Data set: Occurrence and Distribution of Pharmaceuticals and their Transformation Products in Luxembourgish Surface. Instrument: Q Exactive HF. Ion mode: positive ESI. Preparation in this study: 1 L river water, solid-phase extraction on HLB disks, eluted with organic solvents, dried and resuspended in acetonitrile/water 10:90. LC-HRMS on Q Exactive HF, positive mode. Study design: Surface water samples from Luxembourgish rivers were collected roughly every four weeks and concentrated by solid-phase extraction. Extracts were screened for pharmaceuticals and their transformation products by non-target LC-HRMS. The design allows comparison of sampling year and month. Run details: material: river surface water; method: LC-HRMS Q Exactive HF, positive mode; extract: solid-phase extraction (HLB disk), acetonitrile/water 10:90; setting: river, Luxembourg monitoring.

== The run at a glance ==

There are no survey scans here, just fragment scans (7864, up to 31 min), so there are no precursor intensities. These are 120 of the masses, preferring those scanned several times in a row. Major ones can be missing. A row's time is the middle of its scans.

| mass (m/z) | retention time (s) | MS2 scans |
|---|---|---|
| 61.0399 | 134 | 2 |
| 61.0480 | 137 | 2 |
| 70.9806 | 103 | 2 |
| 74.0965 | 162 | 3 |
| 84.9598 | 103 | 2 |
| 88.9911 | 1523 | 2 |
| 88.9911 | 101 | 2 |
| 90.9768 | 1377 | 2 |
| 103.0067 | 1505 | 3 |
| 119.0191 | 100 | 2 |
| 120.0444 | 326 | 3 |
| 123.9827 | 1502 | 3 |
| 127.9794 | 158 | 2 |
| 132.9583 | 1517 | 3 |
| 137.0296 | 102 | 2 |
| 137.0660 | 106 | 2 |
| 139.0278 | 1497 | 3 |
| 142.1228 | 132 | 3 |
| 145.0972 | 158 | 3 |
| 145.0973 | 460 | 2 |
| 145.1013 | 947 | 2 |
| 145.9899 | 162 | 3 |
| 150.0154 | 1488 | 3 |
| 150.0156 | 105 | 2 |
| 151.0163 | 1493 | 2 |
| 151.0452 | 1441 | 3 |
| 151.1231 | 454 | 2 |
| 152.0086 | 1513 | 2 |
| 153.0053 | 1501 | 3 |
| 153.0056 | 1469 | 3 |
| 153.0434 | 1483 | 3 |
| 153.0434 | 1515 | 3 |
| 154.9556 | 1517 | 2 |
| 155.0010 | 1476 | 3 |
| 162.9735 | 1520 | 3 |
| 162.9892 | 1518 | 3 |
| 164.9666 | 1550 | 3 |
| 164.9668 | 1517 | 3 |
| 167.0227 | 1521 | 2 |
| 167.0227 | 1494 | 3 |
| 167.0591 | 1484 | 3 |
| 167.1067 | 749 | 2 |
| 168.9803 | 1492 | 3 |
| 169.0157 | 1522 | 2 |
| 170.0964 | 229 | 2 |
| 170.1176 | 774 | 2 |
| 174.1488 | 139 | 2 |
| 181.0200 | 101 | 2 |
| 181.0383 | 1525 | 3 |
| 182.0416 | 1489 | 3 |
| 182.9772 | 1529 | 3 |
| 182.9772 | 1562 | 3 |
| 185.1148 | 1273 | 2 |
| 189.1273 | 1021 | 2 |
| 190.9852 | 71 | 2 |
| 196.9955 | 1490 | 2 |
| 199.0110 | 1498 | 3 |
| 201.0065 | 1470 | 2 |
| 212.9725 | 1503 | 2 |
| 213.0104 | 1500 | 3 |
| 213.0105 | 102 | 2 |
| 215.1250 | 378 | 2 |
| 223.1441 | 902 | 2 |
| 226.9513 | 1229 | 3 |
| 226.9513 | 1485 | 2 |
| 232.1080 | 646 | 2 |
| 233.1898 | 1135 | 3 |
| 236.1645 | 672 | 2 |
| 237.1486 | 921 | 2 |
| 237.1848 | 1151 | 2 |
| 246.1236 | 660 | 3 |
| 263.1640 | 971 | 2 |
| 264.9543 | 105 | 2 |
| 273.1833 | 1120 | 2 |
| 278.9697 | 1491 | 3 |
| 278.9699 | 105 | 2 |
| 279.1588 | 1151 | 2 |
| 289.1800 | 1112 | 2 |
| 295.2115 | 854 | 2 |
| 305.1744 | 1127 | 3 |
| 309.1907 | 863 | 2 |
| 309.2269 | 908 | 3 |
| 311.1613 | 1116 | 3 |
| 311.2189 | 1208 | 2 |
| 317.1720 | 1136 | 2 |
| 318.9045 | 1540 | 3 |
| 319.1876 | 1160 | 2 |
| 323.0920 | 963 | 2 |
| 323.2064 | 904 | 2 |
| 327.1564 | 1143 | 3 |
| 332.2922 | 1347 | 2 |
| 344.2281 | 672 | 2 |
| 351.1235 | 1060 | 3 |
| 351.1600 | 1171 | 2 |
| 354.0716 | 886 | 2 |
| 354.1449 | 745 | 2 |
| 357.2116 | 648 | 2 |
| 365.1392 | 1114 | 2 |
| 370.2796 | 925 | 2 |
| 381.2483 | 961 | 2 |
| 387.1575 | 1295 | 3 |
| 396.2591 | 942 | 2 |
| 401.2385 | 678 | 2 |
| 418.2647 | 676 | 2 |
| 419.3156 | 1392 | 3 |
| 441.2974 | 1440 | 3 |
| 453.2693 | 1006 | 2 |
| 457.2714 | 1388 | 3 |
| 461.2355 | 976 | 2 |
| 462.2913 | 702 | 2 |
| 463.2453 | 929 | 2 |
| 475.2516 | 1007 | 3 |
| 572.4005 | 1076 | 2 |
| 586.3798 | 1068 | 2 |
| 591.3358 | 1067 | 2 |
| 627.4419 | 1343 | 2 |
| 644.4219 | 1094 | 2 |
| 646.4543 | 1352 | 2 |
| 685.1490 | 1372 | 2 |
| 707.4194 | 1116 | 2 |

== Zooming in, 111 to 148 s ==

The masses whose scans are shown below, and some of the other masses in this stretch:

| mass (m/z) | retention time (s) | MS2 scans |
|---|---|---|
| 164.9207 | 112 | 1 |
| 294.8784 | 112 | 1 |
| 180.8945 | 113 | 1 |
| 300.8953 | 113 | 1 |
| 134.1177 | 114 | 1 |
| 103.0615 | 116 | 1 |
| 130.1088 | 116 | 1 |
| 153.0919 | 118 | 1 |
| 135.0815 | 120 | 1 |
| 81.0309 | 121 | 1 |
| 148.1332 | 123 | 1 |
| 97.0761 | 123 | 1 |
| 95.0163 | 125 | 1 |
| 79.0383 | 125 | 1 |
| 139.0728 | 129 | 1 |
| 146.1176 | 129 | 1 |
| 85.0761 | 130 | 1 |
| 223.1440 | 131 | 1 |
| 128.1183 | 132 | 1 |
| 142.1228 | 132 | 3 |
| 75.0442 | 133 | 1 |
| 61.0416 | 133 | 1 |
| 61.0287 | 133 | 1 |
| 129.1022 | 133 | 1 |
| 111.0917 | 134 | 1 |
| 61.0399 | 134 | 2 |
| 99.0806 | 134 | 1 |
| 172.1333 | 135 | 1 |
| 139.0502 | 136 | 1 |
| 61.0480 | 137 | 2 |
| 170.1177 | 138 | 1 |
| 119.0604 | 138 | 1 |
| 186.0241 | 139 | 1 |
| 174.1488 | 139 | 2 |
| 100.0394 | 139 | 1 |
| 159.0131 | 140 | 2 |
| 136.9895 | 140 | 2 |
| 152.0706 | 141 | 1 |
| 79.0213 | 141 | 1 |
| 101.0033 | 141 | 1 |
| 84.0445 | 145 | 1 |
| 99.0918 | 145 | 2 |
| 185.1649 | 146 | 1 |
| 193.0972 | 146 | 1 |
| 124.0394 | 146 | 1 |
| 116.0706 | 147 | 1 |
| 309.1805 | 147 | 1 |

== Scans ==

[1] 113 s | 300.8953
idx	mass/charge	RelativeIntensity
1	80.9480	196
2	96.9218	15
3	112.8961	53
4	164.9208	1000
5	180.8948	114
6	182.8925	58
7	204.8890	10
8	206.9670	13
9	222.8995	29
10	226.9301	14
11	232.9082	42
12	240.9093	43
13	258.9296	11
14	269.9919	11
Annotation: Reads as inorganic or metal-containing ion. (p = 0.80)

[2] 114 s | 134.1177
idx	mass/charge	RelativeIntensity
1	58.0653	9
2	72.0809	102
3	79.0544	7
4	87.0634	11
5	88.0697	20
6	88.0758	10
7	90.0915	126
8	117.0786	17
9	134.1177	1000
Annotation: Composition C6H16NO2+; not identified further. (p = 1.00).
Chance of each structure: bis(2-hydroxyethyl)-dimethylazanium, C[N+](C)(CCO)CCO as [M]+ 0.46 | Ethyl diethanolamine, CCN(CCO)CCO as [M+H]+ 0.03 | other 0.51
Peak assignments: m/z 58.0653 C3H8N+ loss of C3H8O2 | m/z 72.0809 C4H10N+ loss of C2H6O2 | m/z 88.0758 C4H10NO+ loss of C2H6O | m/z 90.0915 C4H12NO+ loss of C2H4O | m/z 134.1177 C6H16NO2+ (precursor)

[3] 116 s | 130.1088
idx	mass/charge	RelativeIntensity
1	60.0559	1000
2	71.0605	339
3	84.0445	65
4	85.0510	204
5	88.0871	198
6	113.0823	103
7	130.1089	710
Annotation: Ion C4H12N5+, likely [M+H]+ of C4H11N5; structure open. (p = 0.99). Likely class: Organonitrogen compounds.
Peak assignments: m/z 71.0605 C3H7N2+ loss of CH5N3 | m/z 88.0871 C3H10N3+ loss of CH2N2 | m/z 113.0823 C4H9N4+ loss of NH3 | m/z 130.1089 C4H12N5+ (precursor)

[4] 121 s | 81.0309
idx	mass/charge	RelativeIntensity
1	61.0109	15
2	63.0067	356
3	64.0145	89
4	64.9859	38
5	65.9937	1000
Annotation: Ion formula probably C3H6NaO+. Another ion of the same compound would help confirm this.

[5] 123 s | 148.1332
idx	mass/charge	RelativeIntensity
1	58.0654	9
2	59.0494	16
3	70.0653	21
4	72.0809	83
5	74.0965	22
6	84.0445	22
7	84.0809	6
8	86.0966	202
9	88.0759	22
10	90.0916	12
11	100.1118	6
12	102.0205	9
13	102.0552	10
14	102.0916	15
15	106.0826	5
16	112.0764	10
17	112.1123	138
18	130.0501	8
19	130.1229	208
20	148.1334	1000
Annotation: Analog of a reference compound (CC(O)CNCCCO); mass difference +14.0157, +CH2. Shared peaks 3, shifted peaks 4. Likely C7H17NO2, observed as [M+H]+. Probably one more CH2 (methylated form or homolog); the site is not known. The link is tentative.
Peak assignments: m/z 58.0654 C3H8N+ loss of C4H10O2 | m/z 59.0494 C3H7O+ loss of C4H11NO | m/z 70.0653 C4H8N+ | m/z 72.0809 C4H10N+ loss of C3H8O2 | m/z 84.0809 C5H10N+ | m/z 86.0966 C5H12N+ loss of C2H6O2 | m/z 88.0759 C4H10NO+ loss of C3H8O | m/z 102.0916 C5H12NO+ loss of C2H6O | m/z 112.1123 C7H14N+ loss of 2 H2O | m/z 130.1229 C7H16NO+ loss of H2O | m/z 148.1334 C7H18NO2+ (precursor)

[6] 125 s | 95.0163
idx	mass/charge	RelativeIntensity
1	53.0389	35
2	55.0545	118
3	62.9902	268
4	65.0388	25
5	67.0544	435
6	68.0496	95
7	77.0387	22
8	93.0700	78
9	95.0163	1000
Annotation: Ion C2H7O2S+, likely [M+H]+ of C2H6O2S; structure open.

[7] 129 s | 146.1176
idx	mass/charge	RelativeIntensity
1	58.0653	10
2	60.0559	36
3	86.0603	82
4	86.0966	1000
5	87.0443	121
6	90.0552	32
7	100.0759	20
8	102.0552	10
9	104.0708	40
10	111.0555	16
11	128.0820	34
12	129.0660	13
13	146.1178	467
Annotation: Composition C7H16NO2+; not identified further. (p = 1.00).
Peak assignments: m/z 86.0603 C4H8NO+ loss of C3H8O | m/z 86.0966 C5H12N+ loss of C2H4O2 | m/z 87.0443 C4H7O2+ loss of C3H9N | m/z 104.0708 C4H10NO2+ loss of C3H6 | m/z 146.1178 C7H16NO2+ (precursor)

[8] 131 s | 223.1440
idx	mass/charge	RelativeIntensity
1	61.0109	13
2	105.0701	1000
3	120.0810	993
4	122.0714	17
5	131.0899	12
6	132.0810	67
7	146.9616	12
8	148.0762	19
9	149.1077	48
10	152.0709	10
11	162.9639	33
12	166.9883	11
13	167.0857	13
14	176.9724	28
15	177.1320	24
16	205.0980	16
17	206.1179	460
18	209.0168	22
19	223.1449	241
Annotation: Composition C12H19N2O2+; not identified further. (p = 0.99).
Peak assignments: m/z 105.0701 C8H9+ | m/z 120.0810 C8H10N+ | m/z 132.0810 C9H10N+ loss of C3H9NO2 | m/z 149.1077 C9H13N2+ loss of C3H6O2 | m/z 206.1179 C12H16NO2+ loss of NH3 | m/z 223.1449 C12H19N2O2+ (precursor)

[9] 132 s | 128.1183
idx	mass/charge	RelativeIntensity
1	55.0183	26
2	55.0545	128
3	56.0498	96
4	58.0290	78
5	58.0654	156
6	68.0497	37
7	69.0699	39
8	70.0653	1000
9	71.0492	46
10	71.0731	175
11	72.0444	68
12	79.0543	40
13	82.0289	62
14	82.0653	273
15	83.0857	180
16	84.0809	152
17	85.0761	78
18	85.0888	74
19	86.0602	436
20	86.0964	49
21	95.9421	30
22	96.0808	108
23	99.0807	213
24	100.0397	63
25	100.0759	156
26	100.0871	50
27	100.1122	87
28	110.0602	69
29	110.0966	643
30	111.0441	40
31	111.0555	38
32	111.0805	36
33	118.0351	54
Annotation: Composition C6H14N3+; not identified further. (p = 0.99).
Peak assignments: m/z 55.0545 C4H7+ loss of C2H7N3 | m/z 56.0498 C3H6N+ loss of C3H8N2 | m/z 58.0654 C3H8N+ loss of C3H6N2 | m/z 70.0653 C4H8N+ loss of C2H6N2 | m/z 82.0653 C5H8N+ loss of CH6N2 | m/z 84.0809 C5H10N+ loss of CH4N2 | m/z 85.0761 C4H9N2+ loss of C2H5N | m/z 86.0964 C5H12N+ loss of CH2N2 | m/z 100.0871 C4H10N3+ loss of C2H4

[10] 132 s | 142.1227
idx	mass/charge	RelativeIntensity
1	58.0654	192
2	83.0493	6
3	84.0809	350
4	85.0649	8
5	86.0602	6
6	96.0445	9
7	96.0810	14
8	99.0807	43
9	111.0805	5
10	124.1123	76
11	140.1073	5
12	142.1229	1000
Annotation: Composition C8H16NO+; not identified further. (p = 1.00).
Peak assignments: m/z 58.0654 C3H8N+ loss of C5H8O | m/z 84.0809 C5H10N+ loss of C3H6O | m/z 96.0810 C6H10N+ loss of C2H6O | m/z 99.0807 C6H11O+ loss of C2H5N | m/z 124.1123 C8H14N+ loss of H2O | m/z 142.1229 C8H16NO+ (precursor)

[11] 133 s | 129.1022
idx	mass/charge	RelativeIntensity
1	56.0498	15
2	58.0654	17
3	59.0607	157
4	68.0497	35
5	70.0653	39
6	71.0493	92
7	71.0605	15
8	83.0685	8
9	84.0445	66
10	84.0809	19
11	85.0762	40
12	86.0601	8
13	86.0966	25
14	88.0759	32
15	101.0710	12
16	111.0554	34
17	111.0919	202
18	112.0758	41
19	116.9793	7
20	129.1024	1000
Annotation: Ion C6H13N2O+, likely [M+H]+ of C6H12N2O; structure open. (p = 0.75).
Peak assignments: m/z 56.0498 C3H6N+ loss of C3H7NO | m/z 58.0654 C3H8N+ loss of C3H5NO | m/z 59.0607 C2H7N2+ loss of C4H6O | m/z 68.0497 C4H6N+ loss of C2H7NO | m/z 70.0653 C4H8N+ loss of C2H5NO | m/z 71.0493 C4H7O+ loss of C2H6N2 | m/z 71.0605 C3H7N2+ loss of C3H6O | m/z 84.0445 C4H6NO+ loss of C2H7N | m/z 84.0809 C5H10N+ loss of CH3NO | m/z 85.0762 C4H9N2+ loss of C2H4O | m/z 86.0601 C4H8NO+ loss of C2H5N | m/z 86.0966 C5H12N+ loss of HNCO | m/z 88.0759 C4H10NO+ loss of C2H3N | m/z 101.0710 C4H9N2O+ loss of C2H4 | m/z 111.0919 C6H11N2+ loss of H2O | m/z 112.0758 C6H10NO+ loss of NH3 | m/z 129.1024 C6H13N2O+ (precursor)

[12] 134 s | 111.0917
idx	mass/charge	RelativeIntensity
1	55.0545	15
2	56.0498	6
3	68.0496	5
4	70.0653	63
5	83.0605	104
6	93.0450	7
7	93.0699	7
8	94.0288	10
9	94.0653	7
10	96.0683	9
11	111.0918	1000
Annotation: Appears at about the same time as scan 11, and together they fit one molecule, C6H12N2O, as [M+H]+ there and [M+H-H2O]+ here. That would make the ion C6H11N2+.
Peak assignments: m/z 55.0545 C4H7+ loss of C2H4N2 | m/z 56.0498 C3H6N+ loss of C3H5N | m/z 68.0496 C4H6N+ loss of C2H5N | m/z 70.0653 C4H8N+ loss of C2H3N | m/z 83.0605 C4H7N2+ loss of C2H4 | m/z 94.0653 C6H8N+ loss of NH3 | m/z 111.0918 C6H11N2+ (precursor)

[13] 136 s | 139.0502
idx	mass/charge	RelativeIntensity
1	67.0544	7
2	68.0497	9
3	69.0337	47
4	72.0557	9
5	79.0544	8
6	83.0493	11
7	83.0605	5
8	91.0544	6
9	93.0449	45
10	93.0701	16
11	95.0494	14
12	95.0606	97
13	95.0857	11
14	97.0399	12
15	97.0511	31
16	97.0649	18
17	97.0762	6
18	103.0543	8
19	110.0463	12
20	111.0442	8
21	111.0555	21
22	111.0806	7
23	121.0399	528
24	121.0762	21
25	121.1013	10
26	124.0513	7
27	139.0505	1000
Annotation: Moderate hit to Urocanic acid, c1ncc(C=CC(=O)O)[nH]1; C6H6N2O2 as [M+H]+. The formula is firmer than the structure.
Peak assignments: m/z 68.0497 C4H6N+ loss of C2HNO2 | m/z 93.0449 C5H5N2+ loss of CH2O2 | m/z 95.0606 C5H7N2+ loss of CO2 | m/z 97.0399 C4H5N2O+ loss of C2H2O | m/z 121.0399 C6H5N2O+ loss of H2O | m/z 139.0505 C6H7N2O2+ (precursor)

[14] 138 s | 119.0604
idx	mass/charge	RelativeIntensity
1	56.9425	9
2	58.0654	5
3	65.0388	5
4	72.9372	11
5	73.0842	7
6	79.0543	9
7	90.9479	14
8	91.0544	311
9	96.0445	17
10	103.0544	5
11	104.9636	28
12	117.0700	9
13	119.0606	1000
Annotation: Ion C7H7N2+, likely [M+H]+ of C7H6N2; structure open.

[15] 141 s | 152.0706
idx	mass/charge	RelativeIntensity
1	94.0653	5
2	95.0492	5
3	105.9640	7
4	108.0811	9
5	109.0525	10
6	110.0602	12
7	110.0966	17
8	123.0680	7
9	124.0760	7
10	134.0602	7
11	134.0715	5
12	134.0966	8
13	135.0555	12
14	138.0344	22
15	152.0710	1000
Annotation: Composition C8H10NO2+; not identified further.

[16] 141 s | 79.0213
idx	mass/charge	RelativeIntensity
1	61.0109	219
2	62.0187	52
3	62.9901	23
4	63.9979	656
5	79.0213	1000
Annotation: [M+H]+ of C2H6OS: Dimethyl sulfoxide, C[S+](C)[O-]. (p = 0.90).
Chance of each structure for C2H6OS [M+H]+: Dimethyl sulfoxide, C[S+](C)[O-] 0.90 | other 0.10
Peak assignments: m/z 61.0109 C2H5S+ loss of H2O | m/z 79.0213 C2H7OS+ (precursor)

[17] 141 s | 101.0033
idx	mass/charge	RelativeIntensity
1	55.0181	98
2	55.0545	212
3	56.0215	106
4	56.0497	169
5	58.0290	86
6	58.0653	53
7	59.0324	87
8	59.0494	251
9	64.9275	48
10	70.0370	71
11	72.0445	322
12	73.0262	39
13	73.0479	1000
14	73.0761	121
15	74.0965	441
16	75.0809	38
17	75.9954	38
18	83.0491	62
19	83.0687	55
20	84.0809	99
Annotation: Composition C2H6NaOS+; not identified further. Another ion of the same compound would help confirm this.

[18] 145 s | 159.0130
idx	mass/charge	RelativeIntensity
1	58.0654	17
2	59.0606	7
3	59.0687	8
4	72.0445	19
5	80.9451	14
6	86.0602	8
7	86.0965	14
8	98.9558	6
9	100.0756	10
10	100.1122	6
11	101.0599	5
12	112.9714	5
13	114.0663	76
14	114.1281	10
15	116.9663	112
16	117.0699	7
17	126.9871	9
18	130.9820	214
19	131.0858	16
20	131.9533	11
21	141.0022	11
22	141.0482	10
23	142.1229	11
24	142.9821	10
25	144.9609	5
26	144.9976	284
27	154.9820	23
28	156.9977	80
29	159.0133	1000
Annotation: Precursor loses C2H4 to 130.9820, C3H6 to 116.9663.

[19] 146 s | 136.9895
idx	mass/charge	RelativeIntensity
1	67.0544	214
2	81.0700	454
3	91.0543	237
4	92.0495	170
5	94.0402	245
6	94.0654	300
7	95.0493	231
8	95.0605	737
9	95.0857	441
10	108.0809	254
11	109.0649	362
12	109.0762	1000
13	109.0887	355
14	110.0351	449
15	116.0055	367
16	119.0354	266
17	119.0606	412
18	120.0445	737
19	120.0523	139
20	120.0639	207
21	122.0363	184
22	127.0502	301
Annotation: Not annotated.

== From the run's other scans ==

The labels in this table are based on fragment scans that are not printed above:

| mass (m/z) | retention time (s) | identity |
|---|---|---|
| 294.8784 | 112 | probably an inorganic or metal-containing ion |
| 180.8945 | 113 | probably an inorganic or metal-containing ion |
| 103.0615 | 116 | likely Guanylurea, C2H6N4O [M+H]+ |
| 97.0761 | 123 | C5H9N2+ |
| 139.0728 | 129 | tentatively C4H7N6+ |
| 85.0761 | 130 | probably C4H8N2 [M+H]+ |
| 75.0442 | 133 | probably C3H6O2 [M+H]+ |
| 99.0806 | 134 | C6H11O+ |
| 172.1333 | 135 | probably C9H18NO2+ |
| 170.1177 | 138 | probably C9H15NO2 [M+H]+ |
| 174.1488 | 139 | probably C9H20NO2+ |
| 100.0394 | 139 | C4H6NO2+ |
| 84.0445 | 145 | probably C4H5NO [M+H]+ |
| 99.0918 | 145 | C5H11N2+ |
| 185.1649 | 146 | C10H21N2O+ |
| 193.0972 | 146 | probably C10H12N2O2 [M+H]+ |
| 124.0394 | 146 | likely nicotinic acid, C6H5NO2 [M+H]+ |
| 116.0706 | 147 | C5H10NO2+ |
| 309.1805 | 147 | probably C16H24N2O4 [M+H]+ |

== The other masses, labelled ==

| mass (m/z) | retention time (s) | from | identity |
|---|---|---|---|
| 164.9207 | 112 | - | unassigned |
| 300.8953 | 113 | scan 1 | probably an inorganic or metal-containing ion |
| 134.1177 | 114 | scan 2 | C6H16NO2+ |
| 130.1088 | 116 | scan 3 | probably C4H11N5 [M+H]+ |
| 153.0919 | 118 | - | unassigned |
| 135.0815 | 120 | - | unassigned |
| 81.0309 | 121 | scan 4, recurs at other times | tentatively C3H6NaO+ (perhaps background, or a peak's tail) |
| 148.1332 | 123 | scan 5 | probably C7H17NO2 [M+H]+ |
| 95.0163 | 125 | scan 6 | probably C2H6O2S [M+H]+ |
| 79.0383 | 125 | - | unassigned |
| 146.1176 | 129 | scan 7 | C7H16NO2+ |
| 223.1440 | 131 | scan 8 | C12H19N2O2+ |
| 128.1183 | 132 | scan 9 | C6H14N3+ |
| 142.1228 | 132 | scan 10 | C8H16NO+ |
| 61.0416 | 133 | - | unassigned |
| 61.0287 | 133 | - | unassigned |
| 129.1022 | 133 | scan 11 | probably C6H12N2O [M+H]+ |
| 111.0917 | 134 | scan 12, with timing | probably [M+H-H2O]+ of the molecule that gives 129.1022 (C6H12N2O) |
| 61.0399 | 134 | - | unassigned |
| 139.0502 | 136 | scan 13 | tentatively Urocanic acid or an isomer, C6H6N2O2 [M+H]+ |
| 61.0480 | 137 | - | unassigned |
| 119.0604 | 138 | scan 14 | probably C7H6N2 [M+H]+ |
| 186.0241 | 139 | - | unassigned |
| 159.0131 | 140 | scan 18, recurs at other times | unassigned (perhaps background, or a peak's tail) |
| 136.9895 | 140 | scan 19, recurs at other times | unassigned (perhaps background, or a peak's tail) |
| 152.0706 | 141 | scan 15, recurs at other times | probably C8H10NO2+ (perhaps background, or a peak's tail) |
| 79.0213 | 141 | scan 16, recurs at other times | Dimethyl sulfoxide, C2H6OS [M+H]+, usually a lab contaminant (perhaps background, or a peak's tail) |
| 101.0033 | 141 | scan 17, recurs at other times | probably C2H6NaOS+ (perhaps background, or a peak's tail) |

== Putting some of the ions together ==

- At 133 s, 2 masses probably come from one molecule, C6H12N2O: 129.1022 [M+H]+ and 111.0917 [M+H-H2O]+.